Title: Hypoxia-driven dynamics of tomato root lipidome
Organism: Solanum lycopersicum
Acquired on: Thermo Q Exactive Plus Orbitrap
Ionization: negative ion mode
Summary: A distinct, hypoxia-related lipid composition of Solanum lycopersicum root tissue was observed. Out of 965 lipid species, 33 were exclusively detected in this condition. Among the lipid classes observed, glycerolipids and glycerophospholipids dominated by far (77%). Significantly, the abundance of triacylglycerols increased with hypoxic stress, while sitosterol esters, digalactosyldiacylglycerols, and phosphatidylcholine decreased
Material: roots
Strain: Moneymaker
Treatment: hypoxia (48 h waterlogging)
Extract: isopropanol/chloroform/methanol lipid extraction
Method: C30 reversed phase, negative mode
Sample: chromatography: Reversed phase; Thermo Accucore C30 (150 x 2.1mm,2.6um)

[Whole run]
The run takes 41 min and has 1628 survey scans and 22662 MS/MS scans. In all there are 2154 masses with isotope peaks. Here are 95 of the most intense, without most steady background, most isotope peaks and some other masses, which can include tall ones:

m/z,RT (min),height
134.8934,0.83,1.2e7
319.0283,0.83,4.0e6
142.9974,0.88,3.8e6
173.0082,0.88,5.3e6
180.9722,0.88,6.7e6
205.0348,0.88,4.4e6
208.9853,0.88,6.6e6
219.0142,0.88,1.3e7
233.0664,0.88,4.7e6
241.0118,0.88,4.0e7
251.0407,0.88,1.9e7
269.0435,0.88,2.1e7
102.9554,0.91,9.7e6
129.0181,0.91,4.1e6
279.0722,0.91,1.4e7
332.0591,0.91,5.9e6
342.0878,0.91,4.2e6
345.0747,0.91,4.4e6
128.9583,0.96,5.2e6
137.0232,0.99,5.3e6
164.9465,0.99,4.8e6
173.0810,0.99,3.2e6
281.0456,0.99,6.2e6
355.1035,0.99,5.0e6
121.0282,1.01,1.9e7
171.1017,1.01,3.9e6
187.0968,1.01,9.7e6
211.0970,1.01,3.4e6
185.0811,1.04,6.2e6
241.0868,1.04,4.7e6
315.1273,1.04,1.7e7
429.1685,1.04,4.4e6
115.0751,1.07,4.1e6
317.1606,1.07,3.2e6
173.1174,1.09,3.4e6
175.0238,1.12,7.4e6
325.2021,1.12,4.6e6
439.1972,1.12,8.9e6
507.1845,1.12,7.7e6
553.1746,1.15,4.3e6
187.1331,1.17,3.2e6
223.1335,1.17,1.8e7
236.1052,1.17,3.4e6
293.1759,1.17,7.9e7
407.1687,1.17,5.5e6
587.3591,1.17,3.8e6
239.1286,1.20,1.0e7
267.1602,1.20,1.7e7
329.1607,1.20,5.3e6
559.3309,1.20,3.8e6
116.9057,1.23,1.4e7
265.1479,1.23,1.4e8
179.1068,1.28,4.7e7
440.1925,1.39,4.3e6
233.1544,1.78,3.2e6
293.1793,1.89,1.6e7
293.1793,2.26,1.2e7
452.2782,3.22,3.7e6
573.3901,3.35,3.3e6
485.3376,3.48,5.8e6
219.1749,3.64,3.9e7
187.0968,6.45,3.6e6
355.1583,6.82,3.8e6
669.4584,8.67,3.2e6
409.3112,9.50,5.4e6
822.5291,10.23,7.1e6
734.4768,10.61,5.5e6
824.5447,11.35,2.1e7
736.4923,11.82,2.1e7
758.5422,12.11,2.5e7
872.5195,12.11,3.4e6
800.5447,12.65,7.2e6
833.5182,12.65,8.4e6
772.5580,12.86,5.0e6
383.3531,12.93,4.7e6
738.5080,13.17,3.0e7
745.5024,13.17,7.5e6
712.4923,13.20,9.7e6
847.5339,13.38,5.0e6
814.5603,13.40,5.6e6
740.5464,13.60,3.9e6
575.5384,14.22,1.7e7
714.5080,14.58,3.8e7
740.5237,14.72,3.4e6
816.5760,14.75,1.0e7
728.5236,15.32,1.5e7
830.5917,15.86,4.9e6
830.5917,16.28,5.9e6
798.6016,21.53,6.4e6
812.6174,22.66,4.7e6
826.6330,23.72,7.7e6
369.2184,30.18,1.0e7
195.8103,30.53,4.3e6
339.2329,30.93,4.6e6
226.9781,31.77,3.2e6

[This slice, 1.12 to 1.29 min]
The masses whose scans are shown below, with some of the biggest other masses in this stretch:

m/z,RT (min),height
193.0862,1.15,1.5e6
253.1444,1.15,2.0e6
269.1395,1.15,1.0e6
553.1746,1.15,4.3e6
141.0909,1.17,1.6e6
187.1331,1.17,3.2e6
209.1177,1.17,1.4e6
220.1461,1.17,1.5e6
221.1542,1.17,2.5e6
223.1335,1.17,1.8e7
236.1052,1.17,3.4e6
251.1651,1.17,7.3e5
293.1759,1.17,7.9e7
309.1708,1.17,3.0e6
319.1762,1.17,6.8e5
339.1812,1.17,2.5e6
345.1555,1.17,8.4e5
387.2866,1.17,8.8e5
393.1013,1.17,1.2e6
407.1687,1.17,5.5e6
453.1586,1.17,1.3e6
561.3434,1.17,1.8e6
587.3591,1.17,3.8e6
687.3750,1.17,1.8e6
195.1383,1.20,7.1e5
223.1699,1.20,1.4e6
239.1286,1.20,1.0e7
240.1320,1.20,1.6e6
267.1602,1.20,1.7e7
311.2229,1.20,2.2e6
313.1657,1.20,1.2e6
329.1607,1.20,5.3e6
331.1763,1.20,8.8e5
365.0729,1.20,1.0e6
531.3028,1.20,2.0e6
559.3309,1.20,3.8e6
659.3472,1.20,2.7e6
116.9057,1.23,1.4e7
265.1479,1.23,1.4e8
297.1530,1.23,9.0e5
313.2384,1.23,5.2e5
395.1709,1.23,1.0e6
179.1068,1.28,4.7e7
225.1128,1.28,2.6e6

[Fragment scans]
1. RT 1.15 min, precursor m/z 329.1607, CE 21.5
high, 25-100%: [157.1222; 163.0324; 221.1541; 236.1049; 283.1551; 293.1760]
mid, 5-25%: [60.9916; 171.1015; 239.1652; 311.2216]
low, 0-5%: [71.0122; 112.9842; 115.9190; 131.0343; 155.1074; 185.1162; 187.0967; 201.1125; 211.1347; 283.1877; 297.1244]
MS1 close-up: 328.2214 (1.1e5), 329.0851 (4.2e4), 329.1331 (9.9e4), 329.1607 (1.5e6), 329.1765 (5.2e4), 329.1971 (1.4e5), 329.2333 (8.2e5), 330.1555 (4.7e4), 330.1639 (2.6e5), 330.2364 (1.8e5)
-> Ion formula probably C16H25O7-. This scan alone may not settle the call.

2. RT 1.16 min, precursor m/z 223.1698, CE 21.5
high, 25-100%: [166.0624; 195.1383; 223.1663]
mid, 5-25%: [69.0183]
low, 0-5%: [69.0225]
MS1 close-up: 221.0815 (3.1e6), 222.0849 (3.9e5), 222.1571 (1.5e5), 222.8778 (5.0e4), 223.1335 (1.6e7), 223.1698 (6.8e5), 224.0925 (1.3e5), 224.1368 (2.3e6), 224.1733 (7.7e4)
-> Ion formula probably C14H23O2-. The spectrum may be mixed.
Peak formulas, by exact mass:
- m/z 195.1383 C12H19O2- (C2H4 lost)

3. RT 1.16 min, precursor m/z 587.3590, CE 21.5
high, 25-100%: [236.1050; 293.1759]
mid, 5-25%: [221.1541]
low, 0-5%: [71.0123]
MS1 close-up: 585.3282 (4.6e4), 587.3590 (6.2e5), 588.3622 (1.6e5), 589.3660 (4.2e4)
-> Ion formula probably C34H51O8-.
Peak formulas, by exact mass:
- m/z 293.1759 C17H25O4-
- m/z 236.1050 C13H16O4-•
- m/z 221.1541 C14H21O2-

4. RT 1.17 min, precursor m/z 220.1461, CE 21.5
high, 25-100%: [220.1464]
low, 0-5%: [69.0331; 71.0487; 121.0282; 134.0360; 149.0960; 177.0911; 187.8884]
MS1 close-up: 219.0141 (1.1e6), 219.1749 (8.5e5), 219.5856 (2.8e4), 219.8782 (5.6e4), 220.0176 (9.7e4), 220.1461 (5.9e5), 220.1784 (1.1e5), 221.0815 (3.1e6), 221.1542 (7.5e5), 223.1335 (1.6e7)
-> Candidate ion formulas, none certain: C12H18N3O-, score 0.54. Top candidate: [M-H]- of C12H19N3O. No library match.

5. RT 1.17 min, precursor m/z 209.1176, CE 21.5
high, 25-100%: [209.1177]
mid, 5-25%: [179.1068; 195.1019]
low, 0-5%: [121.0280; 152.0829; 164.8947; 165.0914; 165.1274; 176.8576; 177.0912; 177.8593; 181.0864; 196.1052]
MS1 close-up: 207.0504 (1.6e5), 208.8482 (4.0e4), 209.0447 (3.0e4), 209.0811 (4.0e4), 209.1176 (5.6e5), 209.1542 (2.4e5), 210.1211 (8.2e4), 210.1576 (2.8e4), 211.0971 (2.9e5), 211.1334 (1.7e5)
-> Neutral losses: CH2O to 179.1068, CH4O to 177.0912. No formula scored well. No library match.

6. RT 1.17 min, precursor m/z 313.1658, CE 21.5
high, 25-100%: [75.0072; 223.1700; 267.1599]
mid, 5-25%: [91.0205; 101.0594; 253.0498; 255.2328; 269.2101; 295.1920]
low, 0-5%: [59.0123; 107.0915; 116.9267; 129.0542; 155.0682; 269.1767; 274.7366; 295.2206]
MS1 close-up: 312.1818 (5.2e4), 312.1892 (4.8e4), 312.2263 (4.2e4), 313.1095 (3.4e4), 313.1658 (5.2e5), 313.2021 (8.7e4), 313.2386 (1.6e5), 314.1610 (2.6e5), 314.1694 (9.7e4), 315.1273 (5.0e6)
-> Ion formula probably C16H25O6-.
Peak formulas, by exact mass:
- m/z 267.1599 C15H23O4- (CH2O2 lost)
- m/z 223.1700 C14H23O2- (C2H2O4 lost)

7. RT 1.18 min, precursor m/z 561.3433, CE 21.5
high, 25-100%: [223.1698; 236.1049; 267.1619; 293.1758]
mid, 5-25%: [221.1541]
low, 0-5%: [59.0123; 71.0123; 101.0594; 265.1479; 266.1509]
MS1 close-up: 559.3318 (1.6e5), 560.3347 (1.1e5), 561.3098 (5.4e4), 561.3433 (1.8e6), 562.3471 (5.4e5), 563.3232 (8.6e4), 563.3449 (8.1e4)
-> Ion formula probably C32H49O8-.
Peak formulas, by exact mass:
- m/z 293.1758 C17H25O4-
- m/z 236.1049 C13H16O4-•
- m/z 223.1698 C14H23O2-
- m/z 221.1541 C14H21O2-

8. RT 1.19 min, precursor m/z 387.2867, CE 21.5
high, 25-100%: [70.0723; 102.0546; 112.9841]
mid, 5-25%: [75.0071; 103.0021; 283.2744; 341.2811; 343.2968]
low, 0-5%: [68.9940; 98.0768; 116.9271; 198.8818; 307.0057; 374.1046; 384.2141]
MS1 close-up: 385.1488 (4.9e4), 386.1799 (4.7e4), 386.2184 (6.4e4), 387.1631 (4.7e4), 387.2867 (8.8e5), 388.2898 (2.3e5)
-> Ion formula probably C20H39N2O5-.

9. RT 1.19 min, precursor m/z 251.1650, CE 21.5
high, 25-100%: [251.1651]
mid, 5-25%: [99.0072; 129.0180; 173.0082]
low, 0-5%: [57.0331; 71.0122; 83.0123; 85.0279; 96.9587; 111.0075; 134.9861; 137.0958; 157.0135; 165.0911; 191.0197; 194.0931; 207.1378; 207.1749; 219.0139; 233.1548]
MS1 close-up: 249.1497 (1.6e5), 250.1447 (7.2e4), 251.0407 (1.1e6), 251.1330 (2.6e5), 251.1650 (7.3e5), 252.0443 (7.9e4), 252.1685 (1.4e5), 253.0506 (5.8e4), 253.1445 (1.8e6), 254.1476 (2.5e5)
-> Ion formula probably C15H23O3-. The spectrum may be mixed.

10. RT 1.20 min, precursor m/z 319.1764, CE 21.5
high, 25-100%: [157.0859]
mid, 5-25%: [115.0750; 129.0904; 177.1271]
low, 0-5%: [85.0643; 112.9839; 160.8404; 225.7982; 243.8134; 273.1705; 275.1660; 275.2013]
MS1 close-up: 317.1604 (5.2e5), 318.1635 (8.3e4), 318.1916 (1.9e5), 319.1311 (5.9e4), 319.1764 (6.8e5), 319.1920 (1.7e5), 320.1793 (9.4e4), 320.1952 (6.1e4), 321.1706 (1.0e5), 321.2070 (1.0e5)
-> The ion is C15H27O7-.

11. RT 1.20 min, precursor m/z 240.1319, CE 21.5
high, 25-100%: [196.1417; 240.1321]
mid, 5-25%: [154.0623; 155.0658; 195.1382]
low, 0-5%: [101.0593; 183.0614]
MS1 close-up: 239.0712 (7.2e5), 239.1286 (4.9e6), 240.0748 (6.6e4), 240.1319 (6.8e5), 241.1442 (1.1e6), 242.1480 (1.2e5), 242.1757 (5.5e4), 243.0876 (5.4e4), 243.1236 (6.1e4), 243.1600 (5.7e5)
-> Ion formula probably C13H19O4-. What was isolated is the M+1 isotope of that ion.

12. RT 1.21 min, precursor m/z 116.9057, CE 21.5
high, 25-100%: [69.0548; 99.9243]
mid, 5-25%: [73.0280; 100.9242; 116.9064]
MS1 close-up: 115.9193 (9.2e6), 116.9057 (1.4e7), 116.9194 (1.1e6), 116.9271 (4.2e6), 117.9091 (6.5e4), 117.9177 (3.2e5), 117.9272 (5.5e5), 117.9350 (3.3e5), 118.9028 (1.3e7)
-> Likely inorganic or metal-containing ion. This scan alone may not settle the call.

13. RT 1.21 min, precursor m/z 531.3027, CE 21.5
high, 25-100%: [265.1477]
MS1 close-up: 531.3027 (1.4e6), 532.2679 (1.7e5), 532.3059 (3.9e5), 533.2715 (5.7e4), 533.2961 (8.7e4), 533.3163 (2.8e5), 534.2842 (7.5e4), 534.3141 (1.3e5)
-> Ion formula probably C24H51O8S2-. This ion alone may not settle the call.
Peak formulas, by exact mass:
- m/z 265.1477 C12H25O4S-

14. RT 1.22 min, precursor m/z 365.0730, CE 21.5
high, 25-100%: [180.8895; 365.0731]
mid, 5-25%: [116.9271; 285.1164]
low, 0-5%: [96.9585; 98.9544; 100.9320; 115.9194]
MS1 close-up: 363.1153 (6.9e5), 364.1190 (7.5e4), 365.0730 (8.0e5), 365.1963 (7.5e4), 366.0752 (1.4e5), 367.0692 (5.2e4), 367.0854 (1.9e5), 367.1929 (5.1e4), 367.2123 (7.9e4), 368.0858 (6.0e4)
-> Likely inorganic or metal-containing ion.

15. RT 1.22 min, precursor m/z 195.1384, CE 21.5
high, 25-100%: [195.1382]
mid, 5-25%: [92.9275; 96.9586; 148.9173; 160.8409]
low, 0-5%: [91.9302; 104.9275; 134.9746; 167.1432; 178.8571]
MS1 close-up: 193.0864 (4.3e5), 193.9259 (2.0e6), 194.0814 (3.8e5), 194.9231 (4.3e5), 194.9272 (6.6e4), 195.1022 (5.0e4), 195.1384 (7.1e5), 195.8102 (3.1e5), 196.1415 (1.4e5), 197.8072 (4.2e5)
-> Likely inorganic or metal-containing ion. The spectrum may be mixed.

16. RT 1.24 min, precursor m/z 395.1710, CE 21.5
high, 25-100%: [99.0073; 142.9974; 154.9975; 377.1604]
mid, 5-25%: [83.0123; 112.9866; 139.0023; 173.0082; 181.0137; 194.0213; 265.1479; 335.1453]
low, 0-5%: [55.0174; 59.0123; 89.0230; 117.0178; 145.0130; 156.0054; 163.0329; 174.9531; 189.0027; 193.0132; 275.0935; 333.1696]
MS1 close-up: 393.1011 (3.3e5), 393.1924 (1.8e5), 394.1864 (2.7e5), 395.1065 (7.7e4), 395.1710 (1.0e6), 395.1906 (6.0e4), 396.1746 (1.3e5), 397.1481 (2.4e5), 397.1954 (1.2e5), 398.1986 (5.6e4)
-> Ion formula probably C20H27O8-.

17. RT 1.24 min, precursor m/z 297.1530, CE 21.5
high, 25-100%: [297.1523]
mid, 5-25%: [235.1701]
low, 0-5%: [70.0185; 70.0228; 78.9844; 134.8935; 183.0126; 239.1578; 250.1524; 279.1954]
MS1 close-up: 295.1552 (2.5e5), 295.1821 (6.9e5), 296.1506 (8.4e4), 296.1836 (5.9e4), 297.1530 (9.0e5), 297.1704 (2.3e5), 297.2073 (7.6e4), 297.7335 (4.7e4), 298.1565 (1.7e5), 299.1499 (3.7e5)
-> C16H25O3S-; most likely C16H26O3S as [M-H]-. No structure assigned. Class: Benzene and substituted derivatives. This scan alone may not settle the call.
Peak formulas, by exact mass:
- m/z 297.1523 C16H25O3S- precursor
- m/z 235.1701 C15H23O2- (CH2OS lost)
- m/z 183.0126 C8H7O3S-

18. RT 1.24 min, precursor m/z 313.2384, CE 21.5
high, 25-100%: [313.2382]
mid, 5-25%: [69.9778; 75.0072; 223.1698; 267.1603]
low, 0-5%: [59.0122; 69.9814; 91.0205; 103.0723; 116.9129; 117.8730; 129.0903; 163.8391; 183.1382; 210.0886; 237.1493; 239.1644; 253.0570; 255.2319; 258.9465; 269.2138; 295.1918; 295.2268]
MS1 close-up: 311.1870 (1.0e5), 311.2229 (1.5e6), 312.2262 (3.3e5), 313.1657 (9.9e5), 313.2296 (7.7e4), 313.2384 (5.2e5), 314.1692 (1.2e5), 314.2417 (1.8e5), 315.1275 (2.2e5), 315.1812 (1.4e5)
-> Ion formula probably C18H33O4-. The spectrum may be mixed.

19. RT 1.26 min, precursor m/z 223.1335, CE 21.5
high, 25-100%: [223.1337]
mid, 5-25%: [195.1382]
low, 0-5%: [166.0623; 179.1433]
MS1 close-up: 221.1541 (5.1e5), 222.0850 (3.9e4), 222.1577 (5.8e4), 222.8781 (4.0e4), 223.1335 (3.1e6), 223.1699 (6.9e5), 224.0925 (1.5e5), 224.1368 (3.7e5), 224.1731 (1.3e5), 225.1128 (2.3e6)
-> The ion is C13H19O3-. Possibly formed in the source.
Peak formulas, by exact mass:
- m/z 223.1337 C13H19O3- precursor
- m/z 195.1382 C12H19O2- (CO lost)
- m/z 179.1433 C12H19O- (CO2 lost)

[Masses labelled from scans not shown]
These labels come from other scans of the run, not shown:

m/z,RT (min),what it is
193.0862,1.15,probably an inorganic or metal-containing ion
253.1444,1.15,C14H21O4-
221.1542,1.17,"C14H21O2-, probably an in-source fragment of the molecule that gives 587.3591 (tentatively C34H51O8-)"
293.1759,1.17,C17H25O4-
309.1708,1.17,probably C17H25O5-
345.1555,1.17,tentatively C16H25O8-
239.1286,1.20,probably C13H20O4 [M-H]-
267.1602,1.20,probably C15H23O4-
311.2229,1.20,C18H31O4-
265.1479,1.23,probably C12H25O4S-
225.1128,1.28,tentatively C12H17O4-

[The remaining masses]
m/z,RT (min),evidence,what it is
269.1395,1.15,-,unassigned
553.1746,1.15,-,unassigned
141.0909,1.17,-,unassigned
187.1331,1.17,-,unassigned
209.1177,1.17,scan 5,unassigned
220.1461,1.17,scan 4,unassigned
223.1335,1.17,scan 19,probably C13H19O3-
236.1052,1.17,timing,probably an in-source fragment of the molecule that gives 587.3591 (tentatively C34H51O8-)
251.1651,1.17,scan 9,tentatively C15H23O3- (the spectrum may be mixed)
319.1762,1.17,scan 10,probably C15H27O7-
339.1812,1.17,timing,probably [M+HCOO]- of the molecule that gives 293.1759 (C17H26O4)
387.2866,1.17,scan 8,tentatively C20H39N2O5-
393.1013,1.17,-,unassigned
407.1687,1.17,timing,probably [M+CF3COO]- of the molecule that gives 293.1759 (C17H26O4)
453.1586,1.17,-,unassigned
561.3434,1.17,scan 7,tentatively C32H49O8-
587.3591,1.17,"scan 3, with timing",probably [2M-H]- of the molecule that gives 293.1759 (C17H26O4)
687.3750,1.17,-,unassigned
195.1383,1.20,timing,probably an in-source fragment of the molecule that gives 223.1335 (C13H19O3-)
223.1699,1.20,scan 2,tentatively C14H23O2- (the spectrum may be mixed)
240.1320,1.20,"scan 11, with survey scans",probably an isotope peak of 239.1286
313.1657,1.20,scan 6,tentatively C16H25O6-
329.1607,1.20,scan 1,tentatively C16H25O7-
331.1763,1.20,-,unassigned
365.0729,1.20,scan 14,probably an inorganic or metal-containing ion
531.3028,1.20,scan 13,tentatively C24H51O8S2-
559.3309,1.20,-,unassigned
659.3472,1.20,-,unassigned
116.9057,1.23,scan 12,probably an inorganic or metal-containing ion
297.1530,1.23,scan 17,probably C16H26O3S [M-H]-
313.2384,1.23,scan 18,tentatively C18H33O4- (the spectrum may be mixed)
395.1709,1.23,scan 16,tentatively C20H27O8-
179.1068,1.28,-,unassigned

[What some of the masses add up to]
- At 1.17 min, 4 masses probably come from one molecule, C17H26O4: 293.1759 [M-H]-, 339.1812 [M+HCOO]-, 407.1687 [M+CF3COO]- and 587.3591 [2M-H]-.